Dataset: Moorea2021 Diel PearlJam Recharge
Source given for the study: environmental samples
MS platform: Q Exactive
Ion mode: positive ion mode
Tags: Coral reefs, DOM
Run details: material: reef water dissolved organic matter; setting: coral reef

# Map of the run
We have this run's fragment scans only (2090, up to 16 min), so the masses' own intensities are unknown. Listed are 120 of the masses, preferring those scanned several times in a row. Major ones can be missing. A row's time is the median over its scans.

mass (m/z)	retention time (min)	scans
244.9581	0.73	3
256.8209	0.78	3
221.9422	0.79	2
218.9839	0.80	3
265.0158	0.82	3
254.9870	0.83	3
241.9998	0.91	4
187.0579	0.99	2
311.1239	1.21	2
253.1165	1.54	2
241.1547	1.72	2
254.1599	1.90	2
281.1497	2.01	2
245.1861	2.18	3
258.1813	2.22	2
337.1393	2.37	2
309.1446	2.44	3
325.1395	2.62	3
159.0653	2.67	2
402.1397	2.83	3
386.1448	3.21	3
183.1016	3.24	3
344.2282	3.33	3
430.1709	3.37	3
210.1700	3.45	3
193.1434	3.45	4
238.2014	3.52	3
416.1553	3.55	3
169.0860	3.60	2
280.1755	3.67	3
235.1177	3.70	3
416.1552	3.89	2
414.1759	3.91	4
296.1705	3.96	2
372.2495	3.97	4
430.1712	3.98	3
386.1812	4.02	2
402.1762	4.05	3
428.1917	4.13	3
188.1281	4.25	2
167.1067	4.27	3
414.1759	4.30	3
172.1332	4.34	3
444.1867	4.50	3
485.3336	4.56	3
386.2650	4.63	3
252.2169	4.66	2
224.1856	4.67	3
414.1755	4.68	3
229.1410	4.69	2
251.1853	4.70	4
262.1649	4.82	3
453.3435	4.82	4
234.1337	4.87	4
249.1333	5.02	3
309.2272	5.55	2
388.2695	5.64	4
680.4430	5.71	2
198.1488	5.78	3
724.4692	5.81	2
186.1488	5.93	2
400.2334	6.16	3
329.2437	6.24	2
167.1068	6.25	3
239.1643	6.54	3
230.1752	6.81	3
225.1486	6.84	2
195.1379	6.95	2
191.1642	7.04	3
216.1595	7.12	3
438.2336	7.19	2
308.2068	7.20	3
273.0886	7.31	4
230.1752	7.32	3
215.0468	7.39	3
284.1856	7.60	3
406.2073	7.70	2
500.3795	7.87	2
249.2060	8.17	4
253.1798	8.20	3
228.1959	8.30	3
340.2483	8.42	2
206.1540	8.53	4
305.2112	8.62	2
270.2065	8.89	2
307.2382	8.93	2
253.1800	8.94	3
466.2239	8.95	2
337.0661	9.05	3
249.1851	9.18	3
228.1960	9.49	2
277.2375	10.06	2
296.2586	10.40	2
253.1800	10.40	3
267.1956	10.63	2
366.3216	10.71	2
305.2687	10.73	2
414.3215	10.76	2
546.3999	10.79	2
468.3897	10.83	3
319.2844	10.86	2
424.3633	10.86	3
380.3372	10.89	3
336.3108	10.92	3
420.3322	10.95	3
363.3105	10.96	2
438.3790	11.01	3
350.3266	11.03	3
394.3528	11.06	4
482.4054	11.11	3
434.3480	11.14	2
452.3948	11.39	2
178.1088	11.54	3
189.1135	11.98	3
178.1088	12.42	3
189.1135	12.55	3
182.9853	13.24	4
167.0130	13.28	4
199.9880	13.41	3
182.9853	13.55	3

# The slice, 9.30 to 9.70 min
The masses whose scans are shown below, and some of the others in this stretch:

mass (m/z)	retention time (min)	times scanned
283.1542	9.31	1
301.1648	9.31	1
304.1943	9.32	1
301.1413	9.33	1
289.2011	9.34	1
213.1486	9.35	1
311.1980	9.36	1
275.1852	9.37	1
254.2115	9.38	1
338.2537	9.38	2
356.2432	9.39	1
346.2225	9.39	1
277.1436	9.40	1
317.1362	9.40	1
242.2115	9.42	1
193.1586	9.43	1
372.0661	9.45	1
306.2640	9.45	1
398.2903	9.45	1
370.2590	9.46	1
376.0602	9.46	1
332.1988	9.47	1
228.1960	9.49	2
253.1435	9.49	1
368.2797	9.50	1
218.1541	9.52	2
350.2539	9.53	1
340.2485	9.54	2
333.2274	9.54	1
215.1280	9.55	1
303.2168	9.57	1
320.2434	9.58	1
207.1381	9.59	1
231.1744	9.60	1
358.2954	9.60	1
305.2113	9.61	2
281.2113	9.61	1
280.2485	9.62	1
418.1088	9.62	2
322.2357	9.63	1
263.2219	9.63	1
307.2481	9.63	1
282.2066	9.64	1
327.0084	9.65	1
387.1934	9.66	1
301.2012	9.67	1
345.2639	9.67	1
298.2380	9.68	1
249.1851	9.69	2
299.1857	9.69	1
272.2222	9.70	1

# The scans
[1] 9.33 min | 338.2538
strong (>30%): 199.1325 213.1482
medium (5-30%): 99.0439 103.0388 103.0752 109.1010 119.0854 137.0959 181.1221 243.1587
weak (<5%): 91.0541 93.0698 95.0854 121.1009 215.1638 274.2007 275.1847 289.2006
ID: C16H36NO6+; most likely C16H32O6 as [M+NH4]+. No structure assigned. Much of the strong signal is not assigned to this ion.

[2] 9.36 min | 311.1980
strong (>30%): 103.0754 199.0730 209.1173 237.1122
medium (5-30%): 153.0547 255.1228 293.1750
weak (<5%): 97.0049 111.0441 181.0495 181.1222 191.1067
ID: Small ions: 153.0547 C8H9O3+, 103.0754 C5H11O2+.

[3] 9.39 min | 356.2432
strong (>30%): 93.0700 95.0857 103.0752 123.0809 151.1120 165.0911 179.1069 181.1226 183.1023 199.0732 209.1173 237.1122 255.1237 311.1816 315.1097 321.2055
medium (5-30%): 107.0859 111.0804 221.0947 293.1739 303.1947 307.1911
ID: Ion formula probably C19H34NO5+. A better scan would help confirm this. Estimated probability 0.80.
Annotated peaks: m/z 93.0700 C7H9+ | m/z 95.0857 C7H11+ | m/z 103.0752 C5H11O2+ | m/z 107.0859 C8H11+ | m/z 111.0804 C7H11O+ | m/z 123.0809 C8H11O+ | m/z 151.1120 C10H15O+ | m/z 165.0911 C10H13O2+ | m/z 179.1069 C11H15O2+ | m/z 181.1226 C11H17O2+ | m/z 183.1023 C10H15O3+ | m/z 209.1173 C12H17O3+ | m/z 255.1237 C13H19O5+ | m/z 303.1947 C19H27O3+ | m/z 307.1911 C18H27O4+ | m/z 321.2055 C19H29O4+

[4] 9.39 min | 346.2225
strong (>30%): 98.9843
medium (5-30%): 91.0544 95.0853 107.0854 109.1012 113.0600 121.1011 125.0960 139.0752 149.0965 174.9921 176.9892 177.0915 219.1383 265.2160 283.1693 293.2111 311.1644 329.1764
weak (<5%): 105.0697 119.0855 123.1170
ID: The ion is C17H32NO6+. A better scan would help confirm this.

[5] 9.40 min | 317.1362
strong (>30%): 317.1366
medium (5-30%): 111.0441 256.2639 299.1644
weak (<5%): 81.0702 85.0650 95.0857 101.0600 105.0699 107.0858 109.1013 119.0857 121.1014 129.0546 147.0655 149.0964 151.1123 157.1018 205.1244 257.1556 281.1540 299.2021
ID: C16H22NaO5+; most likely C16H22O5 as [M+Na]+. No structure assigned. A better scan would help confirm this. Estimated probability 0.84.
Annotated peaks: m/z 81.0702 C6H9+ | m/z 85.0650 C5H9O+ | m/z 95.0857 C7H11+ | m/z 101.0600 C5H9O2+ | m/z 105.0699 C8H9+ | m/z 107.0858 C8H11+ | m/z 109.1013 C8H13+ | m/z 111.0441 C6H7O2+ | m/z 119.0857 C9H11+ | m/z 121.1014 C9H13+ | m/z 129.0546 C6H9O3+ | m/z 147.0655 C6H11O4+ | m/z 149.0964 C10H13O+ | m/z 151.1123 C10H15O+ | m/z 157.1018 C12H13+ | m/z 317.1366 precursor

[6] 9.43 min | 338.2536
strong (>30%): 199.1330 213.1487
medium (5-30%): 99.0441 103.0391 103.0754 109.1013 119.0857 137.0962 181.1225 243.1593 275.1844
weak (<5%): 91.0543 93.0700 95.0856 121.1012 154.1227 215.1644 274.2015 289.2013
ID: C16H36NO6+; most likely C16H32O6 as [M+NH4]+. No structure assigned. Much of the strong signal is not assigned to this ion.

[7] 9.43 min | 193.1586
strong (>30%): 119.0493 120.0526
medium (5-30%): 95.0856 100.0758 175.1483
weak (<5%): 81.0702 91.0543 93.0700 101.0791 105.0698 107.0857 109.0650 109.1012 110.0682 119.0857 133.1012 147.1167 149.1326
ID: The ion is C13H21O+. Possibly formed in the source. Much of the strong signal is not assigned to this ion.

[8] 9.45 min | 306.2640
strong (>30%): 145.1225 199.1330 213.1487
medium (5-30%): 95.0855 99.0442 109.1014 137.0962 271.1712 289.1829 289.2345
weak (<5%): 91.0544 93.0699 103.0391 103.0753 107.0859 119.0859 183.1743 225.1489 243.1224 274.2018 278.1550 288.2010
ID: Ion formula probably C16H36NO4+. A better scan would help confirm this. Estimated probability 0.73.
Annotated peaks: m/z 95.0855 C7H11+ | m/z 99.0442 C5H7O2+ | m/z 103.0753 C5H11O2+ | m/z 109.1014 C8H13+ | m/z 137.0962 C9H13O+ | m/z 145.1225 C8H17O2+

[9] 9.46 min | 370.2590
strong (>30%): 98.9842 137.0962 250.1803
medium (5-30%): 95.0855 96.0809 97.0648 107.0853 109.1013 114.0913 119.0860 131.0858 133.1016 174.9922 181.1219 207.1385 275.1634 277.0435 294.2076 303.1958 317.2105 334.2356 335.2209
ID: Ion formula probably C20H36NO5+. Estimated probability 0.72.
Annotated peaks: m/z 95.0855 C7H11+ | m/z 96.0809 C6H10N+ | m/z 97.0648 C6H9O+ | m/z 107.0853 C8H11+ | m/z 109.1013 C8H13+ | m/z 114.0913 C6H12NO+ | m/z 119.0860 C9H11+ | m/z 131.0858 C10H11+ | m/z 133.1016 C10H13+ | m/z 137.0962 C9H13O+ | m/z 181.1219 C11H17O2+ | m/z 207.1385 C13H19O2+ | m/z 250.1803 C15H24NO2+ | m/z 303.1958 C19H27O3+ | m/z 317.2105 C20H29O3+

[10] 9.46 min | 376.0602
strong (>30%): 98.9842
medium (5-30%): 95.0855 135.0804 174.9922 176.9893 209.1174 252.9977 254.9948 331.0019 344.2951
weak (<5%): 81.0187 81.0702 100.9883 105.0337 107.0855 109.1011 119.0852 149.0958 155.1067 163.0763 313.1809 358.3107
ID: Small ions: 135.0804 C9H11O+, 95.0855 C7H11+.

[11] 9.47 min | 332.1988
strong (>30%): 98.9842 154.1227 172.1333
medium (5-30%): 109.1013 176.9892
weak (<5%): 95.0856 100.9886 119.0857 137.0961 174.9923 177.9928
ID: Tentative formulas, best first: C16H31NO4P+, score 0.36. Small ions: 172.1333 C9H18NO2+, 154.1227 C9H16NO+, 109.1013 C8H13+.

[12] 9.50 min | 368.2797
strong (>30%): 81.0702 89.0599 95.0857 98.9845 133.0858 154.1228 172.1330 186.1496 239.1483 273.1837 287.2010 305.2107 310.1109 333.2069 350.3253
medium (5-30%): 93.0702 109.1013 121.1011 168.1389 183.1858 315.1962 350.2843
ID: Small ions: 172.1330 C9H18NO2+, 154.1228 C9H16NO+, 133.0858 C6H13O3+, 121.1011 C9H13+, 109.1013 C8H13+, 95.0857 C7H11+, 93.0702 C7H9+, 89.0599 C4H9O2+, 81.0702 C6H9+. Often a marker: 133.0858 (polyethylene glycol unit), 89.0599 (polyethylene glycol unit); isomers are possible.

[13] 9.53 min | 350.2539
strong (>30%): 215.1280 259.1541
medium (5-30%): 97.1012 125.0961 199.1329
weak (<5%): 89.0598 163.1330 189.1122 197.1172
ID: The ion is C17H36NO6+. Much of the strong signal is not assigned to this ion.

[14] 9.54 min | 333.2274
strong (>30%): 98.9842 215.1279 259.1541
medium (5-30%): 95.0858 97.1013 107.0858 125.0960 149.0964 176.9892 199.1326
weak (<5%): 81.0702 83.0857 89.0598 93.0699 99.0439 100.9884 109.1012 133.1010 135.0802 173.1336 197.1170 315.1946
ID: C17H33O6+; most likely C17H32O6 as [M+H]+. No structure assigned. Estimated probability 0.75.
Possible structures for C17H32O6 [M+H]+ (probability): 9-[2-(2-butoxyethoxy)ethoxy]-9-oxononanoic acid, CCCCOCCOCCOC(=O)CCCCCCCC(=O)O (0.10) | something else (0.90)
Annotated peaks: m/z 81.0702 C6H9+ | m/z 95.0858 C7H11+ | m/z 97.1013 C7H13+ | m/z 107.0858 C8H11+ | m/z 109.1012 C8H13+ | m/z 125.0960 C8H13O+ | m/z 149.0964 C10H13O+ | m/z 199.1326 C11H19O3+ | m/z 215.1279 C11H19O4+ | m/z 259.1541 C13H23O5+

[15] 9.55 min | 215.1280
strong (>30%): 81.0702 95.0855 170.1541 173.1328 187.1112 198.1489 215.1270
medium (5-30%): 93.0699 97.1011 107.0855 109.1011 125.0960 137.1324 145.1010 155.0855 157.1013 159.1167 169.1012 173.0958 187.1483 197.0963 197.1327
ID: The ion is C11H19O4+. A better scan would help confirm this.

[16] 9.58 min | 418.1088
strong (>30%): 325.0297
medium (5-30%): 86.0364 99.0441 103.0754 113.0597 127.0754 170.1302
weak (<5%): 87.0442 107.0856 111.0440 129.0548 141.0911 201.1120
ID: Tentative formulas, best first: C15H20N3O11+, score 0.15. Small ions: 127.0754 C7H11O2+, 113.0597 C6H9O2+, 103.0754 C5H11O2+, 99.0441 C5H7O2+.

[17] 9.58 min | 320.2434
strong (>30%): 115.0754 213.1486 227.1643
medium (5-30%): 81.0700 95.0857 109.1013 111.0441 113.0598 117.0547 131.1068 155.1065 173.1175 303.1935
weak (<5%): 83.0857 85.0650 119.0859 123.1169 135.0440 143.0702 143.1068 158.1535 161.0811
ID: Ion formula probably C16H34NO5+. This ion alone may not settle the call. Estimated probability 0.85.
Annotated peaks: m/z 81.0700 C6H9+ | m/z 85.0650 C5H9O+ | m/z 95.0857 C7H11+ | m/z 109.1013 C8H13+ | m/z 111.0441 C6H7O2+ | m/z 113.0598 C6H9O2+ | m/z 115.0754 C6H11O2+ | m/z 117.0547 C5H9O3+ | m/z 131.1068 C7H15O2+ | m/z 143.1068 C8H15O2+ | m/z 155.1065 C9H15O2+ | m/z 158.1535 C9H20NO+ | m/z 161.0811 C7H13O4+ | m/z 173.1175 C9H17O3+ | m/z 227.1643 C13H23O3+

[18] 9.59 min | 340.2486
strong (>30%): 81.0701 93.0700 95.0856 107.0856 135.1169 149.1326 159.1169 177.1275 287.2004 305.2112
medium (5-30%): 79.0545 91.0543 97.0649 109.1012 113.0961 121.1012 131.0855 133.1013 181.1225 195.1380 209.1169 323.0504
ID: C19H34NO4+; most likely C19H30O4 as [M+NH4]+. No structure assigned. Estimated probability 0.83.
Annotated peaks: m/z 79.0545 C6H7+ | m/z 81.0701 C6H9+ | m/z 91.0543 C7H7+ | m/z 93.0700 C7H9+ | m/z 95.0856 C7H11+ | m/z 97.0649 C6H9O+ | m/z 107.0856 C8H11+ | m/z 109.1012 C8H13+ | m/z 113.0961 C7H13O+ | m/z 121.1012 C9H13+ | m/z 131.0855 C10H11+ | m/z 133.1013 C10H13+ | m/z 135.1169 C10H15+ | m/z 149.1326 C11H17+ | m/z 159.1169 C12H15+ | m/z 177.1275 C12H17O+ | m/z 181.1225 C11H17O2+ | m/z 195.1380 C12H19O2+ | m/z 209.1169 C12H17O3+ | m/z 287.2004 C19H27O2+ | m/z 305.2112 C19H29O3+

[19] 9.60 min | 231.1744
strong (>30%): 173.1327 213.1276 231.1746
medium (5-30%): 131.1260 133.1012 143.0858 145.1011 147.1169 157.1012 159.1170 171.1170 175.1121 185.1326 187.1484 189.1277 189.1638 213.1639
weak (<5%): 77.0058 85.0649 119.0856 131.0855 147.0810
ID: The ion is C16H23O+. Estimated probability 1.00.
Annotated peaks: m/z 85.0649 C5H9O+ | m/z 119.0856 C9H11+ | m/z 133.1012 C10H13+ | m/z 143.0858 C11H11+ | m/z 145.1011 C11H13+ | m/z 147.1169 C11H15+ | m/z 157.1012 C12H13+ | m/z 159.1170 C12H15+ | m/z 171.1170 C13H15+ | m/z 173.1327 C13H17+ | m/z 175.1121 C12H15O+ | m/z 185.1326 C14H17+ | m/z 187.1484 C14H19+ | m/z 189.1277 C13H17O+ | m/z 189.1638 C14H21+ | m/z 213.1639 C16H21+ | m/z 231.1746 precursor

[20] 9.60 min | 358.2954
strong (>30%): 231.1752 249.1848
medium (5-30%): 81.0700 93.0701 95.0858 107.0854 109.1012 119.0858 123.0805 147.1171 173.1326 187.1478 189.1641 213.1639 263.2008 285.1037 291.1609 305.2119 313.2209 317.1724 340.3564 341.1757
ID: The ion is C20H40NO4+. A better scan would help confirm this.

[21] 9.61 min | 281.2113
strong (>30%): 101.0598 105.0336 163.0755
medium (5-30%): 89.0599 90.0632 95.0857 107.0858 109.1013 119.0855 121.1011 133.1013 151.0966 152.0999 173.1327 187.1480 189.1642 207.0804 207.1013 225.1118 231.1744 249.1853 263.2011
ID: C17H29O3+; most likely C17H28O3 as [M+H]+. No structure assigned. Estimated probability 0.81.
Annotated peaks: m/z 95.0857 C7H11+ | m/z 101.0598 C5H9O2+ | m/z 105.0336 C7H5O+ | m/z 107.0858 C8H11+ | m/z 109.1013 C8H13+ | m/z 119.0855 C9H11+ | m/z 121.1011 C9H13+ | m/z 133.1013 C10H13+ | m/z 187.1480 C14H19+ | m/z 189.1642 C14H21+ | m/z 231.1744 C16H23O+ | m/z 249.1853 C16H25O2+ | m/z 263.2011 C17H27O2+

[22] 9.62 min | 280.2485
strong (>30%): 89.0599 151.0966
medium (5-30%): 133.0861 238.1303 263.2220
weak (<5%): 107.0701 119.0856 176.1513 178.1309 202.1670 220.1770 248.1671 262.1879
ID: Tentatively 2-[2-(2-octoxyethoxy)ethoxy]ethanol, CCCCCCCCOCCOCCOCCO or a related isomer (C14H30O4, [M+NH4]+). Estimated probability 0.52.
Possible structures for C14H30O4 [M+NH4]+ (probability): 2-[2-(2-octoxyethoxy)ethoxy]ethanol, CCCCCCCCOCCOCCOCCO (0.43) | something else (0.57)
Annotated peaks: m/z 107.0701 C4H11O3+ | m/z 151.0966 C6H15O4+ | m/z 263.2220 C14H31O4+

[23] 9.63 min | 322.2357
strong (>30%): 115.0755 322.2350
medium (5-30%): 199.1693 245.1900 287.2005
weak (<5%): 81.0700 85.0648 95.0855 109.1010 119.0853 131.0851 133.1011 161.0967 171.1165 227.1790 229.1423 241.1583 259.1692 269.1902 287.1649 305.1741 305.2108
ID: Ion formula probably C17H33NNaO3+. This ion alone may not settle the call. Estimated probability 0.77.
Annotated peaks: m/z 81.0700 C6H9+ | m/z 109.1010 C8H13+ | m/z 115.0755 C6H11O2+ | m/z 131.0851 C10H11+ | m/z 199.1693 C12H23O2+ | m/z 227.1790 C17H23+ | m/z 245.1900 C17H25O+ | m/z 322.2350 precursor

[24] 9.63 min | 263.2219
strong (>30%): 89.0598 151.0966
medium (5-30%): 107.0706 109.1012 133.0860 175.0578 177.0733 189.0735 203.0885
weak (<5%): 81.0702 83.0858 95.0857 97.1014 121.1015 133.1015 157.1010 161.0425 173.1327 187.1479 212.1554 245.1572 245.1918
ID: Comes out with scan 22, and together they fit one molecule, C14H30O4, as [M+NH4]+ there and [M+H]+ here. Tentatively 2-[2-(2-octoxyethoxy)ethoxy]ethanol, CCCCCCCCOCCOCCOCCO or a related isomer (C14H30O4, [M+H]+). Estimated probability 0.50.
Possible structures for C14H30O4 [M+H]+ (probability): 2-[2-(2-octoxyethoxy)ethoxy]ethanol, CCCCCCCCOCCOCCOCCO (0.14) | something else (0.86)
Annotated peaks: m/z 107.0706 C4H11O3+ | m/z 109.1012 C8H13+ | m/z 151.0966 C6H15O4+

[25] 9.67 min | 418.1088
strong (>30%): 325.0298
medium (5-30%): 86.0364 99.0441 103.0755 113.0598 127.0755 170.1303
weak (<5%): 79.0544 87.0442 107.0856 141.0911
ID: Tentative formulas, best first: C11H26NNaO12P+, score 0.25. Small ions: 127.0755 C7H11O2+, 113.0598 C6H9O2+, 103.0755 C5H11O2+, 99.0441 C5H7O2+.

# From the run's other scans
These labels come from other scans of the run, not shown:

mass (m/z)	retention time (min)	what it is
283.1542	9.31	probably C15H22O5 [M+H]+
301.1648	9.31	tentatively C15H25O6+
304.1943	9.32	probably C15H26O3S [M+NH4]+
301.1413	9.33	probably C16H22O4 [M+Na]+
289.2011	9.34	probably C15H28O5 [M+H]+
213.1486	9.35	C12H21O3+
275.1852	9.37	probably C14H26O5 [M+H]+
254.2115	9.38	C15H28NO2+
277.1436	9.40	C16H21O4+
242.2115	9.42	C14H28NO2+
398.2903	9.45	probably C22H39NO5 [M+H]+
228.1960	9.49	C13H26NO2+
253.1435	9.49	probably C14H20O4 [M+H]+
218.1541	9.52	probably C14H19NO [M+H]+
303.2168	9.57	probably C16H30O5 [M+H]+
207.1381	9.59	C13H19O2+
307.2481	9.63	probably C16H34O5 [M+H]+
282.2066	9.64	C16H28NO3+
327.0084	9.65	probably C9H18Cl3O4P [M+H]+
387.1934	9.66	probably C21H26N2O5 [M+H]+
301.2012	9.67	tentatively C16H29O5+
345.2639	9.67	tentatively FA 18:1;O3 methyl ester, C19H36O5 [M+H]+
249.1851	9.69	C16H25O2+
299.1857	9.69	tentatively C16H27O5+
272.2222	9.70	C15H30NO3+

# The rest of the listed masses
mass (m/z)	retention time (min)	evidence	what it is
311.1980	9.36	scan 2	no label
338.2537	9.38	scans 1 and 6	probably C16H32O6 [M+NH4]+ (the spectrum may be mixed)
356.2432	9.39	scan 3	tentatively C19H34NO5+
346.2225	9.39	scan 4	probably C17H32NO6+
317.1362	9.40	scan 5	probably C16H22O5 [M+Na]+
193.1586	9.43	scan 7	probably C13H21O+ (the spectrum may be mixed)
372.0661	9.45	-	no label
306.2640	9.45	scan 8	tentatively C16H36NO4+
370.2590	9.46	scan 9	tentatively C20H36NO5+
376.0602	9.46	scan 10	no label
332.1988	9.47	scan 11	no label
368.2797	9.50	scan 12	no label
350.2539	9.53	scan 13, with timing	probably [M+NH4]+ of the molecule that gives 333.2274 (C17H32O6)
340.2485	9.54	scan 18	probably C19H30O4 [M+NH4]+
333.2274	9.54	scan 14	probably C17H32O6 [M+H]+
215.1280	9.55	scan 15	probably C11H19O4+
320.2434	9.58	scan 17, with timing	probably [M+NH4]+ of the molecule that gives 303.2168 (C16H30O5)
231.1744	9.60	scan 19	C16H23O+
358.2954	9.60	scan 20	probably C20H40NO4+
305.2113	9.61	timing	probably [M+H-H2O]+ of the molecule that gives 340.2485 (C19H30O4)
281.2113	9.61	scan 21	probably C17H28O3 [M+H]+
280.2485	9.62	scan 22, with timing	probably [M+NH4]+ of the molecule that gives 263.2219 (tentatively 2-[2-(2-octoxyethoxy)ethoxy]ethanol or an isomer), usually a lab contaminant
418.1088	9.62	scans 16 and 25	no label
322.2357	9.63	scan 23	tentatively C17H33NNaO3+
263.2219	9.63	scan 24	tentatively 2-[2-(2-octoxyethoxy)ethoxy]ethanol or an isomer, C14H30O4 [M+H]+, usually a lab contaminant
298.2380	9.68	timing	probably [M+NH4]+ of the molecule that gives 281.2113 (C17H28O3)

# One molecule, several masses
- At 9.54 min, 2 masses probably come from one molecule, C19H30O4: 340.2485 [M+NH4]+ and 305.2113 [M+H-H2O]+.
- At 9.54 min, 2 masses probably come from one molecule, C17H32O6: 333.2274 [M+H]+ and 350.2539 [M+NH4]+.
- At 9.57 min, 2 masses probably come from one molecule, C16H30O5: 303.2168 [M+H]+ and 320.2434 [M+NH4]+.
- At 9.61 min, 2 masses probably come from one molecule, C17H28O3: 281.2113 [M+H]+ and 298.2380 [M+NH4]+.
- At 9.63 min, 2 masses probably come from one molecule, tentatively 2-[2-(2-octoxyethoxy)ethoxy]ethanol or an isomer (C14H30O4), usually a lab contaminant: 263.2219 [M+H]+ and 280.2485 [M+NH4]+.